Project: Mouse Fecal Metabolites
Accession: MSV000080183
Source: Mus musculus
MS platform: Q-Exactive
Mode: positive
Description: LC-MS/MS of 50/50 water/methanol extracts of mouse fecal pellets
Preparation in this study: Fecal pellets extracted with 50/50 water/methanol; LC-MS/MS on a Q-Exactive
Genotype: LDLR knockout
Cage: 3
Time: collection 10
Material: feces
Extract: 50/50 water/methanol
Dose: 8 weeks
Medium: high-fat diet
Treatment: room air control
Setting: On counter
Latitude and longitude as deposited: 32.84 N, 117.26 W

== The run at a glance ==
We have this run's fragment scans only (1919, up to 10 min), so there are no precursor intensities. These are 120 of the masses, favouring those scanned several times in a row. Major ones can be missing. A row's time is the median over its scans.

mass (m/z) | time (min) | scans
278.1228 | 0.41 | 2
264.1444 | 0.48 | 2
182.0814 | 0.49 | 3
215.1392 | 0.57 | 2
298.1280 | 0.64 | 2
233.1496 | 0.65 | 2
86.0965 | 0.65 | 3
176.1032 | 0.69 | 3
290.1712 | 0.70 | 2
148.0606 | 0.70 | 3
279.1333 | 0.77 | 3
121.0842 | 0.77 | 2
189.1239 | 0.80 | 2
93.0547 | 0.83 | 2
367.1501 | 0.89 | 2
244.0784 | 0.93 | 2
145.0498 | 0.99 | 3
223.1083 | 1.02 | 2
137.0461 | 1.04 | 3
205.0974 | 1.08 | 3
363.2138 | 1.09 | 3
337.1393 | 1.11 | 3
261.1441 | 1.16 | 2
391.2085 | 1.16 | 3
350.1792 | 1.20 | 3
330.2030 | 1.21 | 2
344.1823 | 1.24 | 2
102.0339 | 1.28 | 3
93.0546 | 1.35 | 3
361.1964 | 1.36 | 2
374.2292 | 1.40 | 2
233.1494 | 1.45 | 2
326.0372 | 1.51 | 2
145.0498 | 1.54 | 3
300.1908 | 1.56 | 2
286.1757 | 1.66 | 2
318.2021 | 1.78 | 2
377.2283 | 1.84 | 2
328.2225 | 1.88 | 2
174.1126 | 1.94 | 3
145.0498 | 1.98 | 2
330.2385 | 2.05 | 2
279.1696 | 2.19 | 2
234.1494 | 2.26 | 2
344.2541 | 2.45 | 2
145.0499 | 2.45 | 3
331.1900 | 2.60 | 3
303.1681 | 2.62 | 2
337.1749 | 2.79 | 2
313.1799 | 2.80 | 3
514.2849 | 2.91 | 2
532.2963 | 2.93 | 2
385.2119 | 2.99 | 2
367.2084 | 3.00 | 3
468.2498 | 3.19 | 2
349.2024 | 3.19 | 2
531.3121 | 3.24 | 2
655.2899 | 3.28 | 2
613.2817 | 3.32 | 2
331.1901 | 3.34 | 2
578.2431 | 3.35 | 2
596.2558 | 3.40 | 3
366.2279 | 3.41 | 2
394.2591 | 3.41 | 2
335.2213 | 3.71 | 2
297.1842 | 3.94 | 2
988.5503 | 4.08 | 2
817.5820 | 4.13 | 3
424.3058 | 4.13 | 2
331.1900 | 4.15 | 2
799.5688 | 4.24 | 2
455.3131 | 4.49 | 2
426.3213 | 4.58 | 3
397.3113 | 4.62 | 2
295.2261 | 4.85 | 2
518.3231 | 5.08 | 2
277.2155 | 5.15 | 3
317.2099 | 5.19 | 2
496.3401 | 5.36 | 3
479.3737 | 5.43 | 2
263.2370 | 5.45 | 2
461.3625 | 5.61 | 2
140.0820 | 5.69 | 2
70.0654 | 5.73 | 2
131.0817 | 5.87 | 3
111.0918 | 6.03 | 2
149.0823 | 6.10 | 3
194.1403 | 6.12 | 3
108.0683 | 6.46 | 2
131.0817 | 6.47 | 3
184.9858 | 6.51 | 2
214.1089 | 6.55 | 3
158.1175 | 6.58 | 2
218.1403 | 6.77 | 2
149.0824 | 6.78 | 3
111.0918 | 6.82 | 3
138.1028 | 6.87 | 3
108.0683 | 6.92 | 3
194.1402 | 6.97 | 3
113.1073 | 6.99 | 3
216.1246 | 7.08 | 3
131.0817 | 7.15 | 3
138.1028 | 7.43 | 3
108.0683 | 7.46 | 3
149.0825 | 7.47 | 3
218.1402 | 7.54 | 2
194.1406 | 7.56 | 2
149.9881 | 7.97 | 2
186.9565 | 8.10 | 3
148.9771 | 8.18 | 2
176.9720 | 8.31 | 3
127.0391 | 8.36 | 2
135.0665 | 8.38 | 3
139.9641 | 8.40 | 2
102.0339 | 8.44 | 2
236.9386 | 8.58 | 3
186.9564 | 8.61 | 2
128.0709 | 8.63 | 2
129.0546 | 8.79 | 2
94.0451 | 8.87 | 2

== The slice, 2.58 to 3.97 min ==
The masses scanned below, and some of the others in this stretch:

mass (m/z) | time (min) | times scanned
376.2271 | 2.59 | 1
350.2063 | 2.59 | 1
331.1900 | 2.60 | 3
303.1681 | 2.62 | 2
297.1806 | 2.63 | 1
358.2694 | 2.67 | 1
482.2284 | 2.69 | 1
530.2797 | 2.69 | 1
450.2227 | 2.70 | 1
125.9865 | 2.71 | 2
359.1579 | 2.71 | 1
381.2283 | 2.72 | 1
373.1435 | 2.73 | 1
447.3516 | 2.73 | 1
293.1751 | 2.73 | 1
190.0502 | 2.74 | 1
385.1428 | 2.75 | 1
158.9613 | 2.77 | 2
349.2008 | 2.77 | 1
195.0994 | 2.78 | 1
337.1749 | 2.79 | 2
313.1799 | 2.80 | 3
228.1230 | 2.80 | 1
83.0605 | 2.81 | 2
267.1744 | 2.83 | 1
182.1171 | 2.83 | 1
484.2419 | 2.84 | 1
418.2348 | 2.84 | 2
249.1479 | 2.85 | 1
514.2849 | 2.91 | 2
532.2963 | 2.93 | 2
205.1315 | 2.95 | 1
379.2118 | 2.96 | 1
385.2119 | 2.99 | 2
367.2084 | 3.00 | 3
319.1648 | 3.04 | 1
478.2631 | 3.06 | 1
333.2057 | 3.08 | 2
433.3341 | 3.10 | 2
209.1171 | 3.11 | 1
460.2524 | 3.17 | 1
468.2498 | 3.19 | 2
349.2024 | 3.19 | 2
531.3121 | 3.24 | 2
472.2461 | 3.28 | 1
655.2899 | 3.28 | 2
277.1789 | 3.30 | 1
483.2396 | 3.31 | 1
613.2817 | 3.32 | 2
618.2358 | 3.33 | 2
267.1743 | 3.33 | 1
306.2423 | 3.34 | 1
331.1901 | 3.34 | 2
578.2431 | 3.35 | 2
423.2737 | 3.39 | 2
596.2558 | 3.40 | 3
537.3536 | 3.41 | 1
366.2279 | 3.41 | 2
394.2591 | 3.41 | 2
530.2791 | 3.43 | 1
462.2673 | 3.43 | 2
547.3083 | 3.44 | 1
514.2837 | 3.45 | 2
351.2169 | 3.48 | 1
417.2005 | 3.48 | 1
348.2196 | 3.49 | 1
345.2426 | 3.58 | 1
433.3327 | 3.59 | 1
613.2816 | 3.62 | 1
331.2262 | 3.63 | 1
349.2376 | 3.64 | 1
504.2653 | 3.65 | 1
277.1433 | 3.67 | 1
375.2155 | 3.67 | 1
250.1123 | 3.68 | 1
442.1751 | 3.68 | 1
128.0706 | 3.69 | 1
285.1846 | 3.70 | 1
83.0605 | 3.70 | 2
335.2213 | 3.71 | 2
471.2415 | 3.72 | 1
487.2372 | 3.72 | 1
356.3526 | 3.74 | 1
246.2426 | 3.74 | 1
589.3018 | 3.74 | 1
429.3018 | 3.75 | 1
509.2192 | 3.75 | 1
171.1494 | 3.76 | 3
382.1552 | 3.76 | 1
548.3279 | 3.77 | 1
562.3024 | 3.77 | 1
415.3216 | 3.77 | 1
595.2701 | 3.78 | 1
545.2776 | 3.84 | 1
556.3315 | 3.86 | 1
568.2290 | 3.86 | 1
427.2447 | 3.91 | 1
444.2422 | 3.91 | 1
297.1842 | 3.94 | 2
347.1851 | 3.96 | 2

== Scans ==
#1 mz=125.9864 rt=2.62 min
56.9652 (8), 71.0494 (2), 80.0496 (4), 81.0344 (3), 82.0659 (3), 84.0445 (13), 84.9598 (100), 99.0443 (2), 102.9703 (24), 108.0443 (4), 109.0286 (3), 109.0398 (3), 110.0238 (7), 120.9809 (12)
Probably not a sample metabolite as such: calcium adduct ion, CaC3H4NO2+.

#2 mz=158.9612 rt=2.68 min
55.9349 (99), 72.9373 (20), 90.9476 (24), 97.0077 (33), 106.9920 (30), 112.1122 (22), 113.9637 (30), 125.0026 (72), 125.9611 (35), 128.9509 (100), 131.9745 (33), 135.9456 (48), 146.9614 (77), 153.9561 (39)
Reads as inorganic or metal-containing ion.

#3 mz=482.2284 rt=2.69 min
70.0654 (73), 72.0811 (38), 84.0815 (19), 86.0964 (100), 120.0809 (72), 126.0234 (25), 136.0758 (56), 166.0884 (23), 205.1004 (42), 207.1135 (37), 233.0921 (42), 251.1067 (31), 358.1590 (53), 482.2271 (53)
Ion formula probably C21H37N3NaO6S+. Another ion of the same compound would help confirm this.

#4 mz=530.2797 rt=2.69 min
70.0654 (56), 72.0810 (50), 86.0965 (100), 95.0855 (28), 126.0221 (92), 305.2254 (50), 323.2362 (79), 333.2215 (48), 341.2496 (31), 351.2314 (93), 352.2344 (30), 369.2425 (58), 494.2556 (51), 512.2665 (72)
Ion C26H44NO8S+, likely [M+H]+ of C26H43NO8S; structure open. Likely class: Steroids and steroid derivatives. A better scan would help confirm this.
Chance of each structure for C26H43NO8S [M+H]+:
CC(C=CC(=O)NCCS(=O)(=O)O)C1CCC2C3C(O)C(O)C4CC(O)CCC4(C)C3CC(O)C12C (0.13)
CC(CCC(=O)NCCS(=O)(=O)O)C1CCC2C3C(O)CC4CC(O)CCC4(C)C3C(O)C(=O)C12C (in silico) (0.04)
none of these (0.83)

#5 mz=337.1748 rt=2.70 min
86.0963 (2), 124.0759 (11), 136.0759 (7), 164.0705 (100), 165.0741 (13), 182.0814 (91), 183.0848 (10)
Ion C17H25N2O5+, likely [M+H]+ of C17H24N2O5; structure open. A better scan would help confirm this.

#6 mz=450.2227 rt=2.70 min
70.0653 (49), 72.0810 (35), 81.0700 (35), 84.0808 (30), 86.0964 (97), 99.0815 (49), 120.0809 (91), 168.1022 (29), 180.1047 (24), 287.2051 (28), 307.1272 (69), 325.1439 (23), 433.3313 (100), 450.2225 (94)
Fragments with one fitting formula: 120.0809 C8H10N+, 99.0815 C6H11O+, 86.0964 C5H12N+, 72.0810 C4H10N+, 70.0653 C4H8N+.

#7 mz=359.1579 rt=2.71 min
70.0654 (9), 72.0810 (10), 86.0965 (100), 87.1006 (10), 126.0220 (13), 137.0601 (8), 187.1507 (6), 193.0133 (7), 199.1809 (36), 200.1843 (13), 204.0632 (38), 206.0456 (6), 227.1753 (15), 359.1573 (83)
Appears at about the same time as scan 5, and the two masses fit one molecule, C17H24N2O5, as [M+H]+ there and [M+Na]+ here. So this ion is probably C17H24N2NaO5+.

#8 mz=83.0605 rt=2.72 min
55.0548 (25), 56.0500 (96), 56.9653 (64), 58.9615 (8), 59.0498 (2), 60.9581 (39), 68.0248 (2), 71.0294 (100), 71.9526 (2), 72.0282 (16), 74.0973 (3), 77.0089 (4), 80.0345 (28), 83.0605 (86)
Neutral losses: HCN to 56.0500. Ion formula C4H7N2+; adduct and structure open. A better scan would help confirm this. Some main peaks are unassigned, so the spectrum may be mixed.

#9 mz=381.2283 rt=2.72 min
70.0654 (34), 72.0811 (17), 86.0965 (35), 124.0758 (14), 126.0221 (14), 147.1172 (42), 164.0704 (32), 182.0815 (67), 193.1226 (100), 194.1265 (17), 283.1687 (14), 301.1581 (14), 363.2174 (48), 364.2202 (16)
Neutral losses: H2O to 363.2174. Fragments with one fitting formula: 147.1172 C11H15+, 86.0965 C5H12N+, 72.0811 C4H10N+, 70.0654 C4H8N+.

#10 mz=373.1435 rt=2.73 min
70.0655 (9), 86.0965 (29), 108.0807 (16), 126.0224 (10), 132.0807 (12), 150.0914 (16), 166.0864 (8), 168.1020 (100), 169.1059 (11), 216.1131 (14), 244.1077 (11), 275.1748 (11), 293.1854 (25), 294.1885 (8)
Neutral losses: SO3 to 293.1854. Fragments with one fitting formula: 132.0807 C9H10N+, 108.0807 C7H10N+, 86.0965 C5H12N+, 70.0655 C4H8N+.

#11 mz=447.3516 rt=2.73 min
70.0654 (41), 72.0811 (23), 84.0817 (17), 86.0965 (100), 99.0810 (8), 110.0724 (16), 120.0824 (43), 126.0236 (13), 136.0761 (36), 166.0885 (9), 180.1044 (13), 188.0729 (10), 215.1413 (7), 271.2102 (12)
Fragments with one fitting formula: 136.0761 C8H10NO+, 86.0965 C5H12N+, 84.0817 C5H10N+, 72.0811 C4H10N+, 70.0654 C4H8N+.

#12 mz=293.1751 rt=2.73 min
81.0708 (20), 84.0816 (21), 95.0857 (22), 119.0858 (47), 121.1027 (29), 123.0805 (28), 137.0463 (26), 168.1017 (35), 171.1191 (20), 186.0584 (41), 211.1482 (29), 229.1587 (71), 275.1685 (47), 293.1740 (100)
Neutral losses: CH2O2 + H2O to 229.1587. Fragments with one fitting formula: 119.0858 C9H11+, 95.0857 C7H11+, 84.0816 C5H10N+, 81.0708 C6H9+.

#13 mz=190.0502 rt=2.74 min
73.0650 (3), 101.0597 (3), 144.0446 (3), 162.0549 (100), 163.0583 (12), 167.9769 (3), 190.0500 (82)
Neutral losses: CO to 162.0549. [M+H]+ of C10H7NO3; best candidate, uncertain: Kynurenic acid, O=C(O)c1cc(=O)c2ccccc2[nH]1. Likely class: Quinolines and derivatives.
Chance of each structure for C10H7NO3 [M+H]+:
Kynurenic acid, O=C(O)c1cc(=O)c2ccccc2[nH]1 (0.55)
8-hydroxy-2-quinolinecarboxylic acid, O=C(O)c1ccc2cccc(O)c2n1 (0.05)
none of these (0.40)

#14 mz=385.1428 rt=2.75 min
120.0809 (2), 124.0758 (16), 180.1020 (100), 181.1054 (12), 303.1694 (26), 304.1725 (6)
Candidate ion formulas, none certain: C17H25N2O6S+, score 0.28.

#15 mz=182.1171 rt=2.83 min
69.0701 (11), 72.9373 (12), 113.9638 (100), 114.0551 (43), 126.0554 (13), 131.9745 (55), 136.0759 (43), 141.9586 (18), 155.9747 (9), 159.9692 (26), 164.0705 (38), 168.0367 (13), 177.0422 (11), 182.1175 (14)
Neutral losses: C2H6O to 136.0759, C4H8 to 126.0554, C5H8 to 114.0551. Ion formula probably C10H16NO2+. A better scan would help confirm this. Some main peaks are unassigned, so the spectrum may be mixed.

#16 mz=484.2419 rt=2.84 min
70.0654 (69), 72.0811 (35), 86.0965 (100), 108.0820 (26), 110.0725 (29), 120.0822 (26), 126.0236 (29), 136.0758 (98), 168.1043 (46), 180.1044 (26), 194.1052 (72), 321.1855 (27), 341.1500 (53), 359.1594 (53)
Ion formula probably C24H35N3NaO6+. Another ion of the same compound would help confirm this.

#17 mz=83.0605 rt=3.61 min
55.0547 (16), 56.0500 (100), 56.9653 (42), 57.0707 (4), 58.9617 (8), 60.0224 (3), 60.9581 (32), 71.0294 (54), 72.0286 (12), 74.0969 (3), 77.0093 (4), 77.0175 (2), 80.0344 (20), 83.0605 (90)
Neutral losses: HCN to 56.0500. Ion formula C4H7N2+; adduct and structure open. A better scan would help confirm this.

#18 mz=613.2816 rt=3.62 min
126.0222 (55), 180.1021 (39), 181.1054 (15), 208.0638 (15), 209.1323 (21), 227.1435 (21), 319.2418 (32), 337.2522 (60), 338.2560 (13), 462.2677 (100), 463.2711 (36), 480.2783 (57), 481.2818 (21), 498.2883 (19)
Assigned product ions: 462.2677 C22H40NO9+, 180.1021 C10H14NO2+, 126.0222 C2H8NO3S+. Tentatively 3-Sulfocholyltaurine, CC(CCC(=O)NCCS(=O)(=O)O)C1CCC2C3C(O)CC4CC(OS(=O)(=O)O)CCC4(C)C3CC(O)C12C or a related isomer (C26H45NO10S2, [M+NH4]+). Likely class: Steroids and steroid derivatives.
Chance of each structure for C26H45NO10S2 [M+NH4]+:
3-Sulfocholyltaurine, CC(CCC(=O)NCCS(=O)(=O)O)C1CCC2C3C(O)CC4CC(OS(=O)(=O)O)CCC4(C)C3CC(O)C12C (0.28)
CC(CCC(=O)NCCS(=O)(=O)O)C1CCC2C3C(OS(=O)(=O)O)CC4CC(O)CCC4(C)C3CC(O)C12C (0.14)
CC(CCC(=O)NCCS(=O)(=O)O)C1CCC2C3C(O)CC4CC(O)CCC4(C)C3CC(OS(=O)(=O)O)C12C (in silico) (0.03)
none of these (0.55)

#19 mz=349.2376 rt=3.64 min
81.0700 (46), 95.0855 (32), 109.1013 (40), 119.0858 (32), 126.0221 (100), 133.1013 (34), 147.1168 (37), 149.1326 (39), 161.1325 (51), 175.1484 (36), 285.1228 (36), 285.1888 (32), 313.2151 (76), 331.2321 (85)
Neutral losses: 2 H2O to 313.2151. Fragment formulas: 313.2151 C21H29O2+, 161.1325 C12H17+, 81.0700 C6H9+. Ion C21H33O4+, likely [M+H]+ of C21H32O4; structure open.
Chance of each structure for C21H32O4 [M+H]+:
Alfadolone, CC12CC(=O)C3C(CCC4CC(O)CCC43C)C1CCC2C(=O)CO (0.39)
CC(=O)C1(O)CCC2C3CCC4CC(O)CCC4(C)C3C(=O)CC21C (0.10)
none of these (0.51)

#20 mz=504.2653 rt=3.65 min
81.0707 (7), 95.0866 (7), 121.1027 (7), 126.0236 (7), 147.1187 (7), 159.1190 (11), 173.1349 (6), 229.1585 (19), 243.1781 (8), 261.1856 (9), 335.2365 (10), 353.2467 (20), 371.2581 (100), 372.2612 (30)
Fragments: 261.1856 C17H25O2+, 243.1781 C14H27OS+, 229.1585 C16H21O+, 173.1349 C10H21S+, 95.0866 C7H11+, 81.0707 C6H9+. Ion formula C24H42NO8S+; adduct and structure open.

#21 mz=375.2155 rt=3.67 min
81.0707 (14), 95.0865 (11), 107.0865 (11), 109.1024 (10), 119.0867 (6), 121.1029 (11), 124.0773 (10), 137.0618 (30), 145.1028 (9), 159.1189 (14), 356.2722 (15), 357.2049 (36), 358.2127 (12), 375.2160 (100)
Neutral losses: H2O to 357.2049. Ion formula C20H32NaO5+; adduct and structure open. Another ion of the same compound would help confirm this.

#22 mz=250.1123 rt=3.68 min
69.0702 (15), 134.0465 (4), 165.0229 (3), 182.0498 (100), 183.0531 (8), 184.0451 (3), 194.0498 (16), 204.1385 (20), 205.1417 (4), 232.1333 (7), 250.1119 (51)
Neutral losses: C4H8 to 194.0498, C5H8 to 182.0498. Assigned product ions: 194.0498 C7H8N5S+, 182.0498 C6H8N5S+, 69.0702 C5H9+. [M+H]+ of C11H15N5S; best candidate, uncertain: N-(3-methylbut-2-enyl)-2-methylsulfanyl-7H-purin-6-amine, CSc1nc(NCC=C(C)C)c2[nH]cnc2n1. Likely class: Imidazopyrimidines.
Chance of each structure for C11H15N5S [M+H]+:
N-(3-methylbut-2-enyl)-2-methylsulfanyl-7H-purin-6-amine, CSc1nc(NCC=C(C)C)c2[nH]cnc2n1 (0.69)
none of these (0.31)

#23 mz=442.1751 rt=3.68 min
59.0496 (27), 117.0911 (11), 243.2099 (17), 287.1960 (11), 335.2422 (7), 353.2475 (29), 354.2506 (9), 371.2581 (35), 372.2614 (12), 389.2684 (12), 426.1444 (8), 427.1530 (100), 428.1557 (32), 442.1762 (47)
Fragments with one fitting formula: 59.0496 C3H7O+.

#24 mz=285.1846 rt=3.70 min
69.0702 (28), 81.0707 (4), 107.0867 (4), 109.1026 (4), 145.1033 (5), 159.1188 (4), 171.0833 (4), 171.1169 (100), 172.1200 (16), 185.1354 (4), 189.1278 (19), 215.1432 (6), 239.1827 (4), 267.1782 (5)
Ion formula C19H25O2+; adduct and structure open. A better scan would help confirm this.

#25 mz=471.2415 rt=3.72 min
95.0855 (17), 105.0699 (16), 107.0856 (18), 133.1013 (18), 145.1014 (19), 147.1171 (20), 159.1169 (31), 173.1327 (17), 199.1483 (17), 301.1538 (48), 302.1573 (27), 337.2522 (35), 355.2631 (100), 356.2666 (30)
Assigned ions: 159.1169 C12H15+, 147.1171 C11H15+. Ion formula probably C24H39O7S+.

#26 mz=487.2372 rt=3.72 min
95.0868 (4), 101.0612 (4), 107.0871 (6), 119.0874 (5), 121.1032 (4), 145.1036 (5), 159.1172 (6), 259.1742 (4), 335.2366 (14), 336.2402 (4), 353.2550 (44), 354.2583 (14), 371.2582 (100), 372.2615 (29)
Ion formula probably C24H39O8S+. A better scan would help confirm this.

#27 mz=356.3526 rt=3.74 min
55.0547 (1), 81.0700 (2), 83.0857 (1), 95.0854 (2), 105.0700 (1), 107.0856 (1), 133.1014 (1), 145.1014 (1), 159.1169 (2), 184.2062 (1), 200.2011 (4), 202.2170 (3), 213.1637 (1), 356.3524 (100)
Assigned product ions: 202.2170 C12H28NO+, 200.2011 C12H26NO+. Ion formula probably C22H46NO2+.

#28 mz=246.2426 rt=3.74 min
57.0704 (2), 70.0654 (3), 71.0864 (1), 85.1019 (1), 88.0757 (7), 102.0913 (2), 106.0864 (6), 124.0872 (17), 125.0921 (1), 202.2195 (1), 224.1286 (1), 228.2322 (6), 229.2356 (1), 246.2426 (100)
Neutral losses: H2O to 228.2322. Peaks explained: 228.2322 C14H30NO+, 71.0864 C5H11+, 57.0704 C4H9+. Ion formula C14H32NO2+; adduct and structure open. Likely class: Fatty Acyls.

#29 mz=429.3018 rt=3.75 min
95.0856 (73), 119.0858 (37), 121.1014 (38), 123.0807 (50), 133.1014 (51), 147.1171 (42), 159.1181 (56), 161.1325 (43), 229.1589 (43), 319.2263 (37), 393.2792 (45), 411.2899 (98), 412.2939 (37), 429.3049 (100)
Neutral losses: H2O to 411.2899, 2 H2O to 393.2792. Fragments with one fitting formula: 161.1325 C12H17+, 147.1171 C11H15+, 133.1014 C10H13+, 121.1014 C9H13+, 95.0856 C7H11+.

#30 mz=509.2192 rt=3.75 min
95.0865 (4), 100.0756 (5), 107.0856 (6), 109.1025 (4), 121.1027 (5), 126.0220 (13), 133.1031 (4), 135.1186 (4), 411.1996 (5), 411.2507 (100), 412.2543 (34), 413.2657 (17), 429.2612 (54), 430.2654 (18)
Neutral losses: SO3 to 429.2612. Ion C24H38NaO8S+, likely [M+Na]+ of C24H38O8S; structure open. A better scan would help confirm this.

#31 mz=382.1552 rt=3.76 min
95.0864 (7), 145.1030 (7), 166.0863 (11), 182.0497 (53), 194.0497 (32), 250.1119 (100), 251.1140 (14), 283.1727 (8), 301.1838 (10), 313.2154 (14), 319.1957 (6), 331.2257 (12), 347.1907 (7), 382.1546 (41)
Neutral losses: C5H8O4 to 250.1119. Assigned ions: 194.0497 C7H8N5S+, 182.0497 C6H8N5S+, 166.0863 C9H12NO2+, 95.0864 C7H11+. [M+H]+ of C16H23N5O4S; best candidate, uncertain: CSc1nc(NCC=C(C)C)c2ncn(C3OC(CO)C(O)C3O)c2n1. Likely class: Purine nucleosides.
Chance of each structure for C16H23N5O4S [M+H]+:
CSc1nc(NCC=C(C)C)c2ncn(C3OC(CO)C(O)C3O)c2n1 (0.69)
none of these (0.31)

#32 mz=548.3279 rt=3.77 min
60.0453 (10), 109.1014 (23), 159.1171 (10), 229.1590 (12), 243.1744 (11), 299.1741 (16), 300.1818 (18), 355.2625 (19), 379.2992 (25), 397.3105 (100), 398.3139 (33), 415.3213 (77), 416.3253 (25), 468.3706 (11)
Neutral losses: SO3 to 468.3706. Ion formula probably C27H50NO8S+.

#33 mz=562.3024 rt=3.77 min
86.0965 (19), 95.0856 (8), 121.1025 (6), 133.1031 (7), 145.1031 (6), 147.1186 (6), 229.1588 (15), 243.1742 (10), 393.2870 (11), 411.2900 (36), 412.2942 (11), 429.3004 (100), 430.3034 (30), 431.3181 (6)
Fragment formulas: 243.1742 C17H23O+, 229.1588 C16H21O+, 95.0856 C7H11+. Ion C27H48NO9S+, likely [M+NH4]+ of C27H44O9S; structure open.

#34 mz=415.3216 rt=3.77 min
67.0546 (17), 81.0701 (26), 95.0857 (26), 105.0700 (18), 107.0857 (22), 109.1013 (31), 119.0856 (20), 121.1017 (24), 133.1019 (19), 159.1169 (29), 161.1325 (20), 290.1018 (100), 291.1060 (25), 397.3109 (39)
Neutral losses: H2O to 397.3109. Fragments with one fitting formula: 159.1169 C12H15+, 121.1017 C9H13+, 109.1013 C8H13+, 95.0857 C7H11+, 81.0701 C6H9+.

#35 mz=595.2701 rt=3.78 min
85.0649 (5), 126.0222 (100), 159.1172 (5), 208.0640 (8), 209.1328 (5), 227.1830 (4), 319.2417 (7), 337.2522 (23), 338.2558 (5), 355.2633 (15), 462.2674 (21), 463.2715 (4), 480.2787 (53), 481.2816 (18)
Ion formula probably C26H47N2O9S2+. Another ion of the same compound would help confirm this.

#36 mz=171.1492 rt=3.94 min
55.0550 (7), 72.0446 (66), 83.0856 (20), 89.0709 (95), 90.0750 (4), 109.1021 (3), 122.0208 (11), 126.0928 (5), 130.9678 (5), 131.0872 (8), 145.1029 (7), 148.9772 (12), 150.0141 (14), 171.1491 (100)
Assigned product ions: 89.0709 C3H9N2O+, 83.0856 C6H11+, 72.0446 C3H6NO+, 55.0550 C4H7+. [M+H]+ of C9H18N2O; best candidate, uncertain: 3-Cyclohexyl-1,1-dimethylurea, CN(C)C(=O)NC1CCCCC1.
Chance of each structure for C9H18N2O [M+H]+:
3-Cyclohexyl-1,1-dimethylurea, CN(C)C(=O)NC1CCCCC1 (0.62)
none of these (0.38)

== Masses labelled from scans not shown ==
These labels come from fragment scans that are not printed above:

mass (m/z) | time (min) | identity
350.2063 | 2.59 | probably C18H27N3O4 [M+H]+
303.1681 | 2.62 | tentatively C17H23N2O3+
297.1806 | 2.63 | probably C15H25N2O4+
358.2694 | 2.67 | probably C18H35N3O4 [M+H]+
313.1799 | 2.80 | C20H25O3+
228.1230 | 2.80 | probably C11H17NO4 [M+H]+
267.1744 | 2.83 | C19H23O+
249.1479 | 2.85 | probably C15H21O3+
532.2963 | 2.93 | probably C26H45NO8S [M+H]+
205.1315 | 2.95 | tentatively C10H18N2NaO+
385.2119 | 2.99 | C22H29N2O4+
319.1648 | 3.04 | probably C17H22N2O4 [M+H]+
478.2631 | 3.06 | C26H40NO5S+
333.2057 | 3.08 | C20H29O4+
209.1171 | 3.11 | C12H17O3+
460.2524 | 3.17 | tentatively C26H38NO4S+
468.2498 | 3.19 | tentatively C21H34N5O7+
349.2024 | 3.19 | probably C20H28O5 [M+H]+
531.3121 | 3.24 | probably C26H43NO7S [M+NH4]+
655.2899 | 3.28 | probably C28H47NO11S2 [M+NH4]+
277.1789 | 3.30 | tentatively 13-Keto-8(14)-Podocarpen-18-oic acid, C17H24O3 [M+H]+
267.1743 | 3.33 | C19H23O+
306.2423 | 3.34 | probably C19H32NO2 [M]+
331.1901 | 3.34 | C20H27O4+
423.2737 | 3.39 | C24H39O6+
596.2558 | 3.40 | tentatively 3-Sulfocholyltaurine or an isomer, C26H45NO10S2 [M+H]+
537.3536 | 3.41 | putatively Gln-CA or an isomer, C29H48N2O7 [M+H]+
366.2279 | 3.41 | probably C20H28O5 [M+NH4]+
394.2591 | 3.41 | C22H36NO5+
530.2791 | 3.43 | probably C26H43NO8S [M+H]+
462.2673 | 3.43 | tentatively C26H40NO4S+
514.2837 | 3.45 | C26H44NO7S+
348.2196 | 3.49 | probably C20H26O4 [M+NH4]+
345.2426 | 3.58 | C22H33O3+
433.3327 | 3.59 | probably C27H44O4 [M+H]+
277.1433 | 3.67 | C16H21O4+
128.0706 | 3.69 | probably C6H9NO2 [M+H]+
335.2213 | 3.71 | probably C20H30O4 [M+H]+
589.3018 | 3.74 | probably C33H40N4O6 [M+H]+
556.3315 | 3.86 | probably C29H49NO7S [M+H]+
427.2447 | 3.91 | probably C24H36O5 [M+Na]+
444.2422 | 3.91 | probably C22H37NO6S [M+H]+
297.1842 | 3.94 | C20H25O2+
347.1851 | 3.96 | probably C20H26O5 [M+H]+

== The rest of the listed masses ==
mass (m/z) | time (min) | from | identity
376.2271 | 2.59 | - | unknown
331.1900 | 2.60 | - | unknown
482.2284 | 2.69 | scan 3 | tentatively C21H37N3NaO6S+
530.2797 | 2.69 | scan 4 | probably C26H43NO8S [M+H]+
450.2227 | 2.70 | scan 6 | unknown
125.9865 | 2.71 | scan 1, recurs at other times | probably a calcium adduct ion (perhaps background, or a peak's tail)
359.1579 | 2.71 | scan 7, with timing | probably [M+Na]+ of the molecule that gives 337.1749 (C17H24N2O5)
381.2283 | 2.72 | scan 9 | unknown
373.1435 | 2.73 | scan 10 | unknown
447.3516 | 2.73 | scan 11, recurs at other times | unknown (perhaps background, or a peak's tail)
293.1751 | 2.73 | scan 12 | unknown
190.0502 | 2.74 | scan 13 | tentatively Kynurenic acid, C10H7NO3 [M+H]+
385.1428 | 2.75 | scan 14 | unknown
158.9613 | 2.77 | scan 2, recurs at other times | probably an inorganic or metal-containing ion (perhaps background, or a peak's tail)
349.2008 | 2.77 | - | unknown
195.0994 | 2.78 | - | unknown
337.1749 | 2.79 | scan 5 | probably C17H24N2O5 [M+H]+
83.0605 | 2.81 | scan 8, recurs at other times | probably C4H7N2+ (the spectrum may be mixed) (perhaps background, or a peak's tail)
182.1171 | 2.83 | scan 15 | tentatively C10H16NO2+ (the spectrum may be mixed)
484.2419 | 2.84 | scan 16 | tentatively C24H35N3NaO6+
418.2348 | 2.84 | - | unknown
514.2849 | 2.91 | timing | probably [M+H-H2O]+ of the molecule that gives 532.2963 (C26H45NO8S)
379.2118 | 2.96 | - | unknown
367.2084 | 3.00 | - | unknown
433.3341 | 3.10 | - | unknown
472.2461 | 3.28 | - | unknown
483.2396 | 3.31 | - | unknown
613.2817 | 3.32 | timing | probably [M+NH4]+ of the molecule that gives 596.2558 (tentatively 3-Sulfocholyltaurine or an isomer)
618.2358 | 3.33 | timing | probably [M+Na]+ of the molecule that gives 596.2558 (tentatively 3-Sulfocholyltaurine or an isomer)
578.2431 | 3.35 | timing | probably [M+H-H2O]+ of the molecule that gives 596.2558 (tentatively 3-Sulfocholyltaurine or an isomer)
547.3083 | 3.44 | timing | probably [M+NH4]+ of the molecule that gives 530.2791 (C26H43NO8S)
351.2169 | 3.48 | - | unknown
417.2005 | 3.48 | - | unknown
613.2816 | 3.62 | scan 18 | tentatively 3-Sulfocholyltaurine or an isomer, C26H45NO10S2 [M+NH4]+
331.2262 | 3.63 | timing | probably [M+H-H2O]+ of the molecule that gives 349.2376 (C21H32O4)
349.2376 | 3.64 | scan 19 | probably C21H32O4 [M+H]+
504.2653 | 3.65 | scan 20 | probably C24H42NO8S+
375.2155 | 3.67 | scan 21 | probably C20H32NaO5+
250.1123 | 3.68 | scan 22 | tentatively N-(3-methylbut-2-enyl)-2-methylsulfanyl-7H-purin-6-amine, C11H15N5S [M+H]+
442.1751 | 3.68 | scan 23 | unknown
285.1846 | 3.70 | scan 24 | probably C19H25O2+
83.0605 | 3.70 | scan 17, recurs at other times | probably C4H7N2+ (perhaps background, or a peak's tail)
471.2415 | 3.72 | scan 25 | tentatively C24H39O7S+
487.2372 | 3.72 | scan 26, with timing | probably [M+H]+ of the molecule that gives 509.2192 (C24H38O8S)
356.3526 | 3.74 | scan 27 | tentatively C22H46NO2+
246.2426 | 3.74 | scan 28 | C14H32NO2+
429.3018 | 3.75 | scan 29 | unknown
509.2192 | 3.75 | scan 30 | probably C24H38O8S [M+Na]+
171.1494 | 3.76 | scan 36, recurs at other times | tentatively 3-Cyclohexyl-1,1-dimethylurea, C9H18N2O [M+H]+ (perhaps background, or a peak's tail)
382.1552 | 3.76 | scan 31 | tentatively CSc1nc(NCC=C(C)C)c2ncn(C3OC(CO)C(O)C3O)c2n1, C16H23N5O4S [M+H]+
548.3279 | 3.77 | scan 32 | tentatively C27H50NO8S+
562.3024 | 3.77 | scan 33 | probably C27H44O9S [M+NH4]+
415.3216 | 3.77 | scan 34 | unknown
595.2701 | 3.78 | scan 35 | tentatively C26H47N2O9S2+
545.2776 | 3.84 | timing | probably [M+H]+ of the molecule that gives 562.3024 (C27H44O9S)
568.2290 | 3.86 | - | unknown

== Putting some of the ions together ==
- At 2.79 min, 2 masses probably come from one molecule, C17H24N2O5: 337.1749 [M+H]+ and 359.1579 [M+Na]+.
- At 2.93 min, 2 masses probably come from one molecule, C26H45NO8S: 532.2963 [M+H]+ and 514.2849 [M+H-H2O]+.
- At 3.40 min, 4 masses probably come from one molecule, tentatively 3-Sulfocholyltaurine or an isomer (C26H45NO10S2): 596.2558 [M+H]+, 618.2358 [M+Na]+, 613.2817 [M+NH4]+ and 578.2431 [M+H-H2O]+.
- At 3.43 min, 2 masses probably come from one molecule, C26H43NO8S: 530.2791 [M+H]+ and 547.3083 [M+NH4]+.
- At 3.64 min, 2 masses probably come from one molecule, C21H32O4: 349.2376 [M+H]+ and 331.2262 [M+H-H2O]+.
- At 3.75 min, 2 masses probably come from one molecule, C24H38O8S: 509.2192 [M+Na]+ and 487.2372 [M+H]+.
- At 3.77 min, 2 masses probably come from one molecule, C27H44O9S: 562.3024 [M+NH4]+ and 545.2776 [M+H]+.